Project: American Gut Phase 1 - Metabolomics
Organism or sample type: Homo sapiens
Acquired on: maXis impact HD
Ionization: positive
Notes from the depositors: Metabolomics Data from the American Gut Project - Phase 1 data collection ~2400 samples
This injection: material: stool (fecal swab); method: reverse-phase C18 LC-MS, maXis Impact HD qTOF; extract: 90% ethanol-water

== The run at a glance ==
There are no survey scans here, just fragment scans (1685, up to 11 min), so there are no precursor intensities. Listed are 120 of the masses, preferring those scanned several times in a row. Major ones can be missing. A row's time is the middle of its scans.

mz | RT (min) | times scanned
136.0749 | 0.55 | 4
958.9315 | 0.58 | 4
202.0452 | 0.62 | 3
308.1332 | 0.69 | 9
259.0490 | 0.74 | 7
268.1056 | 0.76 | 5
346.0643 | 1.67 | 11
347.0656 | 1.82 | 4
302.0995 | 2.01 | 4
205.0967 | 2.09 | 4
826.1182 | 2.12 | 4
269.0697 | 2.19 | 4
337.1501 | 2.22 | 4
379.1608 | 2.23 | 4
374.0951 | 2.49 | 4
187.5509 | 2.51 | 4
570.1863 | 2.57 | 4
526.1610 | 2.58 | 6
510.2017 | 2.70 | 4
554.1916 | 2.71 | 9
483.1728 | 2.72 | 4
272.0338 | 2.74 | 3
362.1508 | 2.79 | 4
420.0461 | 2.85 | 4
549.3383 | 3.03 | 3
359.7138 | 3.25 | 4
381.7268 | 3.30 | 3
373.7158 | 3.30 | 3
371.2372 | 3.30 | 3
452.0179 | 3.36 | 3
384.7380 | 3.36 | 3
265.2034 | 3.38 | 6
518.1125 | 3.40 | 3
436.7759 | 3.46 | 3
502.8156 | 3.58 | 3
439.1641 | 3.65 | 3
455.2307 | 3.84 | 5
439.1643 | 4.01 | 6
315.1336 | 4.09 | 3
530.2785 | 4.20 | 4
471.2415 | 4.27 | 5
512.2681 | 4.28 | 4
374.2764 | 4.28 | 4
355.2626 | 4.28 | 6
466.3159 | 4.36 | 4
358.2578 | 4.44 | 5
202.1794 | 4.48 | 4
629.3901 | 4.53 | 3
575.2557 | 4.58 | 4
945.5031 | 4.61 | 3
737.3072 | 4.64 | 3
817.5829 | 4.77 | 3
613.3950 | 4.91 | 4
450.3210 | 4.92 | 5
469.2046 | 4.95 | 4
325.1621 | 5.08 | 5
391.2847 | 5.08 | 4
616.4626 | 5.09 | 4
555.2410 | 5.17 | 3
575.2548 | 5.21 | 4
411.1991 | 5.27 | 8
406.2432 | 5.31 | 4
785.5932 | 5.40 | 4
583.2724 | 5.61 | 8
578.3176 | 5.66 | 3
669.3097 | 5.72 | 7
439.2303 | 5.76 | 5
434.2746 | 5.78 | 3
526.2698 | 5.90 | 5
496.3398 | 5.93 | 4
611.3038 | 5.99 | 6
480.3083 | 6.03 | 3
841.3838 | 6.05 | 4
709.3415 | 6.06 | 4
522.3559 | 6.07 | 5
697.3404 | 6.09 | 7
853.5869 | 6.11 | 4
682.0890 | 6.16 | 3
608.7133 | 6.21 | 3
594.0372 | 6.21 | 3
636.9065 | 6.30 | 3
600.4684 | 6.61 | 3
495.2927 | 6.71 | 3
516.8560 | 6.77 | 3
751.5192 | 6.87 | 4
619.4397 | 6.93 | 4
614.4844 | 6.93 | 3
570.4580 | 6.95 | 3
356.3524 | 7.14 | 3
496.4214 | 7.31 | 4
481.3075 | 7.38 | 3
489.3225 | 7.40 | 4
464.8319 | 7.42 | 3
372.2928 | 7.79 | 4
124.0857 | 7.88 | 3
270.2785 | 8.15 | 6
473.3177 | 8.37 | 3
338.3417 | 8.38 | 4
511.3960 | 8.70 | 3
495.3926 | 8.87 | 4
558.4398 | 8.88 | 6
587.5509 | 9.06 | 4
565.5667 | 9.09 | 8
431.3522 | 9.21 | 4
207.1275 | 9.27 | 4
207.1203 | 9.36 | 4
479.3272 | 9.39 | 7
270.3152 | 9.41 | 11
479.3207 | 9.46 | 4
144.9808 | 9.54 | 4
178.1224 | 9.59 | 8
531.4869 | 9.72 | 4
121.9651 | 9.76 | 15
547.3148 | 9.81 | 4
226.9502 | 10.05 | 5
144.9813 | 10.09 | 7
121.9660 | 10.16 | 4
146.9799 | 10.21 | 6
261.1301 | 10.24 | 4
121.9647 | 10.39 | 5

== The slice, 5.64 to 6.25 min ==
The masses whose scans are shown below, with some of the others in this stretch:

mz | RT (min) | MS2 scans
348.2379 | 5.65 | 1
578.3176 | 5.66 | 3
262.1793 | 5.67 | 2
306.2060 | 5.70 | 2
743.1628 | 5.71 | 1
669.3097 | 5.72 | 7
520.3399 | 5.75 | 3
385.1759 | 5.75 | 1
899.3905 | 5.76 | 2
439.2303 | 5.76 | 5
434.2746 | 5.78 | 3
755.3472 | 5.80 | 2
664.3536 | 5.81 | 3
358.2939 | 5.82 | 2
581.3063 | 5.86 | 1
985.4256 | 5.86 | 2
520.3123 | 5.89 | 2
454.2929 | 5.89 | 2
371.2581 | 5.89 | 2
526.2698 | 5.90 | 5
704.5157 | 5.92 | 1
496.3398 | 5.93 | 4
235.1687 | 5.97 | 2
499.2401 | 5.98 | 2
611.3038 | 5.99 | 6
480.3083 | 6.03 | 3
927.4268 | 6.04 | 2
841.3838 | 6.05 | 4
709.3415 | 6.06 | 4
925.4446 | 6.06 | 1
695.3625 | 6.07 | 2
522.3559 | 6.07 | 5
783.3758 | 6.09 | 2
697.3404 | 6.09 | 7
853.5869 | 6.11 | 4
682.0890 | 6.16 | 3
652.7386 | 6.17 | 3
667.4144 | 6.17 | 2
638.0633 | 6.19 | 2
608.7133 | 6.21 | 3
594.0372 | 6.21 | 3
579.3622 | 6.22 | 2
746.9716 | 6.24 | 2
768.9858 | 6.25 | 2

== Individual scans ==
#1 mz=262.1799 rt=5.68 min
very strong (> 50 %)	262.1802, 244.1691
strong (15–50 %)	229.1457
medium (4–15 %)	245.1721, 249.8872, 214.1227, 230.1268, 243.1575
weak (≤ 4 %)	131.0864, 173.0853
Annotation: C16H24NO2+; most likely C16H23NO2 as [M+H]+. No structure assigned. Estimated probability 0.93.
Annotated peaks:
m/z 214.1227 C14H16NO+
m/z 229.1457 C15H19NO+•
m/z 244.1691 C16H22NO+ loss of H2O
m/z 262.1802 C16H24NO2+ precursor

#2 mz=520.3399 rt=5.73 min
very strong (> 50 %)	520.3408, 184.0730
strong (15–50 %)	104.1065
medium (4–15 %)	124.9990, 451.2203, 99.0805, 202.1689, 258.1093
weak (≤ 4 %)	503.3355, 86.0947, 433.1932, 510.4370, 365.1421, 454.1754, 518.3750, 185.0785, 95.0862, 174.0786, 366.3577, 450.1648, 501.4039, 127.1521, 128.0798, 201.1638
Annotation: LPC 18:2, C26H50NO7P, [M+H]+; lysophosphatidylcholine by its class-specific fragments.
Annotated peaks:
m/z 95.0862 C7H11+
m/z 99.0805 C6H11O+
m/z 104.1065 C5H14NO+
m/z 124.9990 C2H6O4P+
m/z 184.0730 C5H15NO4P+
m/z 201.1638 C15H21+
m/z 258.1093 C8H21NO6P+
m/z 520.3408 C26H51NO7P+ precursor

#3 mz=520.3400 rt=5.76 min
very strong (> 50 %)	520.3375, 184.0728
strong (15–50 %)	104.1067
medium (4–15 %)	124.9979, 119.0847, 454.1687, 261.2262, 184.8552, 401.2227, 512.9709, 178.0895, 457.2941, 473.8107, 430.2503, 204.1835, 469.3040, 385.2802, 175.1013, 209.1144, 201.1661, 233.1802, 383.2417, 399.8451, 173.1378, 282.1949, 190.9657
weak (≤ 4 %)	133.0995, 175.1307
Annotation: [M+H]+ of LPC 18:2, C26H50NO7P (rule-based lipid annotation). The chain is known only by its carbons and double bonds.
Annotated peaks:
m/z 104.1067 C5H14NO+
m/z 119.0847 C9H11+
m/z 184.0728 C5H15NO4P+
m/z 520.3375 C26H51NO7P+ precursor

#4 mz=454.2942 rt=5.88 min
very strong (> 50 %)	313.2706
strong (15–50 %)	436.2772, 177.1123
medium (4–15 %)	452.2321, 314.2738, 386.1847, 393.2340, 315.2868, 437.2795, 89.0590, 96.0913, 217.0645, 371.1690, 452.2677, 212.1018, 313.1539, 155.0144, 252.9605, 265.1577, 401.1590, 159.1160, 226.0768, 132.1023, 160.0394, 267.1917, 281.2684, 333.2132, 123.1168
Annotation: Lipid: LPE 16:0 (C21H44NO7P, [M+H]+). Branching and the place of the chain on the backbone are not determined.
Annotated peaks:
m/z 89.0590 C4H9O2+
m/z 123.1168 C9H15+
m/z 132.1023 C6H14NO2+
m/z 159.1160 C12H15+
m/z 160.0394 C9H6NO2+

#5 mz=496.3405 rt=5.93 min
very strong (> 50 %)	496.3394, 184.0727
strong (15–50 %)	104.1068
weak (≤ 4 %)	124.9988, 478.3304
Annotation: Fragments are those of a lysophosphatidylcholine. Mass fits LPC 16:0, C24H50NO7P, as [M+H]+.
Annotated peaks:
m/z 104.1068 C5H14NO+
m/z 124.9988 C2H6O4P+
m/z 184.0727 C5H15NO4P+
m/z 478.3304 C24H49NO6P+ loss of H2O
m/z 496.3394 C24H51NO7P+ precursor

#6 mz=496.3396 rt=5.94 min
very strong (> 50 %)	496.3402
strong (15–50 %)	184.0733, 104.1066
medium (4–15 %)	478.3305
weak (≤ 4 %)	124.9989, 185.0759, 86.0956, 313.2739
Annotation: lysophosphatidylcholine; LPC 16:0; C24H50NO7P; [M+H]+.
Annotated peaks:
m/z 86.0956 C5H12N+
m/z 104.1066 C5H14NO+
m/z 124.9989 C2H6O4P+
m/z 184.0733 C5H15NO4P+
m/z 313.2739 C19H37O3+ loss of C5H14NO4P
m/z 478.3305 C24H49NO6P+ loss of H2O
m/z 496.3402 C24H51NO7P+ precursor

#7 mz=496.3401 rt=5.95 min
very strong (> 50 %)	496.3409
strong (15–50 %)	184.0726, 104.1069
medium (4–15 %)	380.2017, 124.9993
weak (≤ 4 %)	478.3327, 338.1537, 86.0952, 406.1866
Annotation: Fragments are those of a lysophosphatidylcholine. Mass fits LPC 16:0, C24H50NO7P, as [M+H]+. The spectrum gives chain length, not branching or attachment site.
Annotated peaks:
m/z 104.1069 C5H14NO+
m/z 124.9993 C2H6O4P+
m/z 184.0726 C5H15NO4P+
m/z 496.3409 C24H51NO7P+ precursor

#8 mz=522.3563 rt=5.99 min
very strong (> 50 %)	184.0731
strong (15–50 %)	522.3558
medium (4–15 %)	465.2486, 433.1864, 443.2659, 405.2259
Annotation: lysophosphatidylcholine; LPC 18:1; C26H52NO7P; [M+H]+. Double-bond position and branching are not determined.
Annotated peaks:
m/z 184.0731 C5H15NO4P+
m/z 522.3558 C26H53NO7P+ precursor

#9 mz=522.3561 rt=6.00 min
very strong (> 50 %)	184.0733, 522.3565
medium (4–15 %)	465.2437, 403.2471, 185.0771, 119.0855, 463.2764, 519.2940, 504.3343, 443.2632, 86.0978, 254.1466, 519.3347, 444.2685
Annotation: Composition C26H53NO7P+; not identified further. Estimated probability 0.99. Likely class: Glycerophospholipids.
Annotated peaks:
m/z 119.0855 C9H11+
m/z 184.0733 C5H15NO4P+
m/z 522.3565 C26H53NO7P+ precursor

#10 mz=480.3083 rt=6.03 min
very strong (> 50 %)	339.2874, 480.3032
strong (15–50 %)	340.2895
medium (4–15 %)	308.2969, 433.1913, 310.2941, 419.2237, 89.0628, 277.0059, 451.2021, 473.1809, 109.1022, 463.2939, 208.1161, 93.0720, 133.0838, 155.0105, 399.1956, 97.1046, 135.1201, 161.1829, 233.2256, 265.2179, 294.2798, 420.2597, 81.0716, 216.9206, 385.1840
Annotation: Lipid: LPE 18:1 (C23H46NO7P, [M+H]+).
Annotated peaks:
m/z 155.0105 C3H8O5P+
m/z 233.2256 C17H29+
m/z 294.2798 C19H36NO+ loss of C4H11O6P
m/z 339.2874 C21H39O3+ loss of C2H8NO4P
m/z 480.3032 C23H47NO7P+ precursor

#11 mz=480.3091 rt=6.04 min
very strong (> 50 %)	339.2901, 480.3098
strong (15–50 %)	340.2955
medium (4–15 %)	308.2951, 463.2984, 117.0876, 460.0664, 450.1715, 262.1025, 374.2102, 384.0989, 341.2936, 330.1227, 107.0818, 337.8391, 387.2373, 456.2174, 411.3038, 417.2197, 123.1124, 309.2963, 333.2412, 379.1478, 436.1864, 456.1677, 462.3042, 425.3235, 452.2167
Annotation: Level 3: LPE 18:1 | C23H46NO7P | [M+H]+.
Annotated peaks:
m/z 308.2951 C20H38NO+ loss of C3H9O6P
m/z 333.2412 C21H33O3+
m/z 339.2901 C21H39O3+ loss of C2H8NO4P
m/z 480.3098 C23H47NO7P+ precursor

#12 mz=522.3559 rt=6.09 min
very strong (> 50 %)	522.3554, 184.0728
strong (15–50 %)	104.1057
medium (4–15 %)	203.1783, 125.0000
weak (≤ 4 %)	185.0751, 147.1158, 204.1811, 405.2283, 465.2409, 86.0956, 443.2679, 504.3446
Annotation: Fragments are those of a lysophosphatidylcholine. Mass fits LPC 18:1, C26H52NO7P, as [M+H]+.
Annotated peaks:
m/z 86.0956 C5H12N+
m/z 125.0000 C2H6O4P+
m/z 147.1158 C11H15+
m/z 184.0728 C5H15NO4P+
m/z 203.1783 C15H23+
m/z 504.3446 C26H51NO6P+ loss of H2O
m/z 522.3554 C26H53NO7P+ precursor

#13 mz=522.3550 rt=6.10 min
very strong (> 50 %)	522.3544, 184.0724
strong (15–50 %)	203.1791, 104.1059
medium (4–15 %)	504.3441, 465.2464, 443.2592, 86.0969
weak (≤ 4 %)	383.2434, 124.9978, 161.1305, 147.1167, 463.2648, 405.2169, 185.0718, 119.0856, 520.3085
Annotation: [M+H]+ of LPC 18:1, C26H52NO7P (rule-based lipid annotation).
Annotated peaks:
m/z 86.0969 C5H12N+
m/z 104.1059 C5H14NO+
m/z 119.0856 C9H11+
m/z 147.1167 C11H15+
m/z 184.0724 C5H15NO4P+
m/z 203.1791 C15H23+
m/z 504.3441 C26H51NO6P+ loss of H2O
m/z 522.3544 C26H53NO7P+ precursor

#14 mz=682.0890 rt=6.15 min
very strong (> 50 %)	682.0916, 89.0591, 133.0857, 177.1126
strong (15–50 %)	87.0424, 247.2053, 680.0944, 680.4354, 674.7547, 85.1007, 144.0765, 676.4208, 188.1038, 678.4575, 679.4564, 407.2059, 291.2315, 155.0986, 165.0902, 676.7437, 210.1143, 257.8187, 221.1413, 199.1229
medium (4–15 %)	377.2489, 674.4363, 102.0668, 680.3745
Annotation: Small ions: 144.0765 C5H10N3O2+, 133.0857 C6H13O3+, 89.0591 C4H9O2+, 85.1007 C6H13+. Possible markers: 133.0857 (polyethylene glycol unit), 89.0591 (polyethylene glycol unit).

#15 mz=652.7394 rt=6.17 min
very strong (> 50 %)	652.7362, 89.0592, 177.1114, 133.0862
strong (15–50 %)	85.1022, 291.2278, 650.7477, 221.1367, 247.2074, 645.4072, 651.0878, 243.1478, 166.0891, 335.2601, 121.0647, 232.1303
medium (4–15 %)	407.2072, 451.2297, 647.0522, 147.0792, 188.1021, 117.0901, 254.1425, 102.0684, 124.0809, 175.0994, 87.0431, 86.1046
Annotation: Small ions: 133.0862 C6H13O3+, 121.0647 C8H9O+, 89.0592 C4H9O2+, 87.0431 C4H7O2+. Possible markers: 133.0862 (polyethylene glycol unit), 89.0592 (polyethylene glycol unit).

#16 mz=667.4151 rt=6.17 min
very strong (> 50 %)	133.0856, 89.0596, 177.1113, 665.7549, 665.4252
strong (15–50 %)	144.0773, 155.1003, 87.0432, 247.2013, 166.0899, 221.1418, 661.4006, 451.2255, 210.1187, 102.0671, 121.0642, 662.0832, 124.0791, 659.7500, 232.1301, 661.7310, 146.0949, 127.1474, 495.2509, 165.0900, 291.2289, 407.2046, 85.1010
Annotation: Small ions: 133.0856 C6H13O3+, 127.1474 C9H19+, 89.0596 C4H9O2+, 87.0432 C4H7O2+, 85.1010 C6H13+. Possible markers: 133.0856 (polyethylene glycol unit), 89.0596 (polyethylene glycol unit).

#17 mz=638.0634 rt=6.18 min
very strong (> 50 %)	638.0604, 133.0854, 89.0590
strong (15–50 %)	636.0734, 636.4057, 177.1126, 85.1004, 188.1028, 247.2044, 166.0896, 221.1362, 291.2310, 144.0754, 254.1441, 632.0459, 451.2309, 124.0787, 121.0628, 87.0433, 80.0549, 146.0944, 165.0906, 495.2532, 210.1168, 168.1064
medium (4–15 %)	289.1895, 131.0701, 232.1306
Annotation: Small ions: 131.0701 C6H11O3+, 89.0590 C4H9O2+, 87.0433 C4H7O2+, 85.1004 C6H13+. Possible markers: 89.0590 (polyethylene glycol unit).

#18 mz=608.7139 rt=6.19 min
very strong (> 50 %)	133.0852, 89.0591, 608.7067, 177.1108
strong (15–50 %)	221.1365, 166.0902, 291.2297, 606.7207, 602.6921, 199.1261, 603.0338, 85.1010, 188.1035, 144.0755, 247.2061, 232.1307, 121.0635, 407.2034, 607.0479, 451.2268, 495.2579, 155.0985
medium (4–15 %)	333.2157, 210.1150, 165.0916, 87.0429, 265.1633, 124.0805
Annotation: Small ions: 89.0591 C4H9O2+, 85.1010 C6H13+. Possible markers: 89.0591 (polyethylene glycol unit).

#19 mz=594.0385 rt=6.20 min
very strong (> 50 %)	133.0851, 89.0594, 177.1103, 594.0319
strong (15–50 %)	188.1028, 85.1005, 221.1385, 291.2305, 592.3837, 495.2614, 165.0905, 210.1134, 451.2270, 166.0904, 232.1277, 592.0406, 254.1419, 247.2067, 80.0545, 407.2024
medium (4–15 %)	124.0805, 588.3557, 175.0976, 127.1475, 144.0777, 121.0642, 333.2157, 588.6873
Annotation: Small ions: 127.1475 C9H19+, 89.0594 C4H9O2+, 85.1005 C6H13+. Possible markers: 89.0594 (polyethylene glycol unit).

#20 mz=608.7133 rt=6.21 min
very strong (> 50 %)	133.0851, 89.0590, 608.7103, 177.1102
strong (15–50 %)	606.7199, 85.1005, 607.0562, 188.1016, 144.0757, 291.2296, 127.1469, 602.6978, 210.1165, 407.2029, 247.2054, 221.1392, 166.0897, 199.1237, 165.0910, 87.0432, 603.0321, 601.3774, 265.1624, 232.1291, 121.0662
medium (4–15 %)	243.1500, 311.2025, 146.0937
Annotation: Small ions: 144.0757 C5H10N3O2+, 89.0590 C4H9O2+, 87.0432 C4H7O2+, 85.1005 C6H13+. Possible markers: 89.0590 (polyethylene glycol unit).

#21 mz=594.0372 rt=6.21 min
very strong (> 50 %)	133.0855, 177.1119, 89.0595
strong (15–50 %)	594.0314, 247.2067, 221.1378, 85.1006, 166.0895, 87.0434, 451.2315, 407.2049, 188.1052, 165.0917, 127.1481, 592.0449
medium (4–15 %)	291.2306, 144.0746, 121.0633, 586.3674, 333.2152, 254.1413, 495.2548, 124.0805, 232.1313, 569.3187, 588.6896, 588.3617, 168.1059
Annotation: Small ions: 127.1481 C9H19+, 89.0595 C4H9O2+, 87.0434 C4H7O2+, 85.1006 C6H13+. Possible markers: 89.0595 (polyethylene glycol unit).

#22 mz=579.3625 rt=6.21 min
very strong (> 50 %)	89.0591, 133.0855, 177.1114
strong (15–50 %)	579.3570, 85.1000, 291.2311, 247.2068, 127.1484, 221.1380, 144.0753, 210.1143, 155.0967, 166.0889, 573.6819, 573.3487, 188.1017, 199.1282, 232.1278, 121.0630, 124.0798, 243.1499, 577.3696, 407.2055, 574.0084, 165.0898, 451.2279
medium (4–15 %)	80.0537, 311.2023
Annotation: Small ions: 133.0855 C6H13O3+, 127.1484 C9H19+, 89.0591 C4H9O2+. Possible markers: 133.0855 (polyethylene glycol unit), 89.0591 (polyethylene glycol unit).

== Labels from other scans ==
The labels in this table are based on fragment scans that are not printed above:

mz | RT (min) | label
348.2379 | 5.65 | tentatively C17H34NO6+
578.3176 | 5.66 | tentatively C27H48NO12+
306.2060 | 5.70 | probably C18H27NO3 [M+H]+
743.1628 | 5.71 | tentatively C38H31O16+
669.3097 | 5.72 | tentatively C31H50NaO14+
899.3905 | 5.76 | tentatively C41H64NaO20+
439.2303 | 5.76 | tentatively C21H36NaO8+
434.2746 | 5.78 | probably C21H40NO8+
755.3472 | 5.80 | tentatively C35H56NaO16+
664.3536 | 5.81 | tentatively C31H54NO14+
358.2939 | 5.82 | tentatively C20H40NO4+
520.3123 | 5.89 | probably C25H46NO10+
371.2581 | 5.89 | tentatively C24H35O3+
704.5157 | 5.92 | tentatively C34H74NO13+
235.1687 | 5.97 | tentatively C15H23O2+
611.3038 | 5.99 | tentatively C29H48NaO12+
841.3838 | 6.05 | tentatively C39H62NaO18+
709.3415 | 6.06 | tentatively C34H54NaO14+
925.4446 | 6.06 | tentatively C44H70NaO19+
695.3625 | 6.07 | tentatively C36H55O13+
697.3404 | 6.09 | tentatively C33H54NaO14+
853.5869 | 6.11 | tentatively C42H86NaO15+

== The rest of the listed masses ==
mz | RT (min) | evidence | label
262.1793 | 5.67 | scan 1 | probably C16H23NO2 [M+H]+
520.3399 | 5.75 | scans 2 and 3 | LPC 18:2, C26H50NO7P [M+H]+
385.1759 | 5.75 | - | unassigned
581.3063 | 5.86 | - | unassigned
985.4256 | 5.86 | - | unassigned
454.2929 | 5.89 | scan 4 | LPE 16:0, C21H44NO7P [M+H]+
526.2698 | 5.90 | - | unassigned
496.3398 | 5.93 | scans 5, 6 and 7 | LPC 16:0, C24H50NO7P [M+H]+
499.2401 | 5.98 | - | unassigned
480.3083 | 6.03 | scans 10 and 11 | LPE 18:1, C23H46NO7P [M+H]+
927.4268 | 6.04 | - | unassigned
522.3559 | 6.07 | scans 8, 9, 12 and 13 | LPC 18:1, C26H52NO7P [M+H]+
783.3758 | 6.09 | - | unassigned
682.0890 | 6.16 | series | probably an ethoxylated polymer, in a series with steps of C2H4O
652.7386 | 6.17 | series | probably an ethoxylated polymer, in a series with steps of C2H4O
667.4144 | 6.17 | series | probably an ethoxylated polymer, in a series with steps of C2H4O
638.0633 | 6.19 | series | probably an ethoxylated polymer, in a series with steps of C2H4O
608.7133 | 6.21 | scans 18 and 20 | unassigned
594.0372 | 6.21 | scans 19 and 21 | unassigned
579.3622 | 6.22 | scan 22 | unassigned
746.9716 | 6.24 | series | probably an ethoxylated polymer, in a series with steps of C2H4O
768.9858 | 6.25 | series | probably an ethoxylated polymer, in a series with steps of C2H4O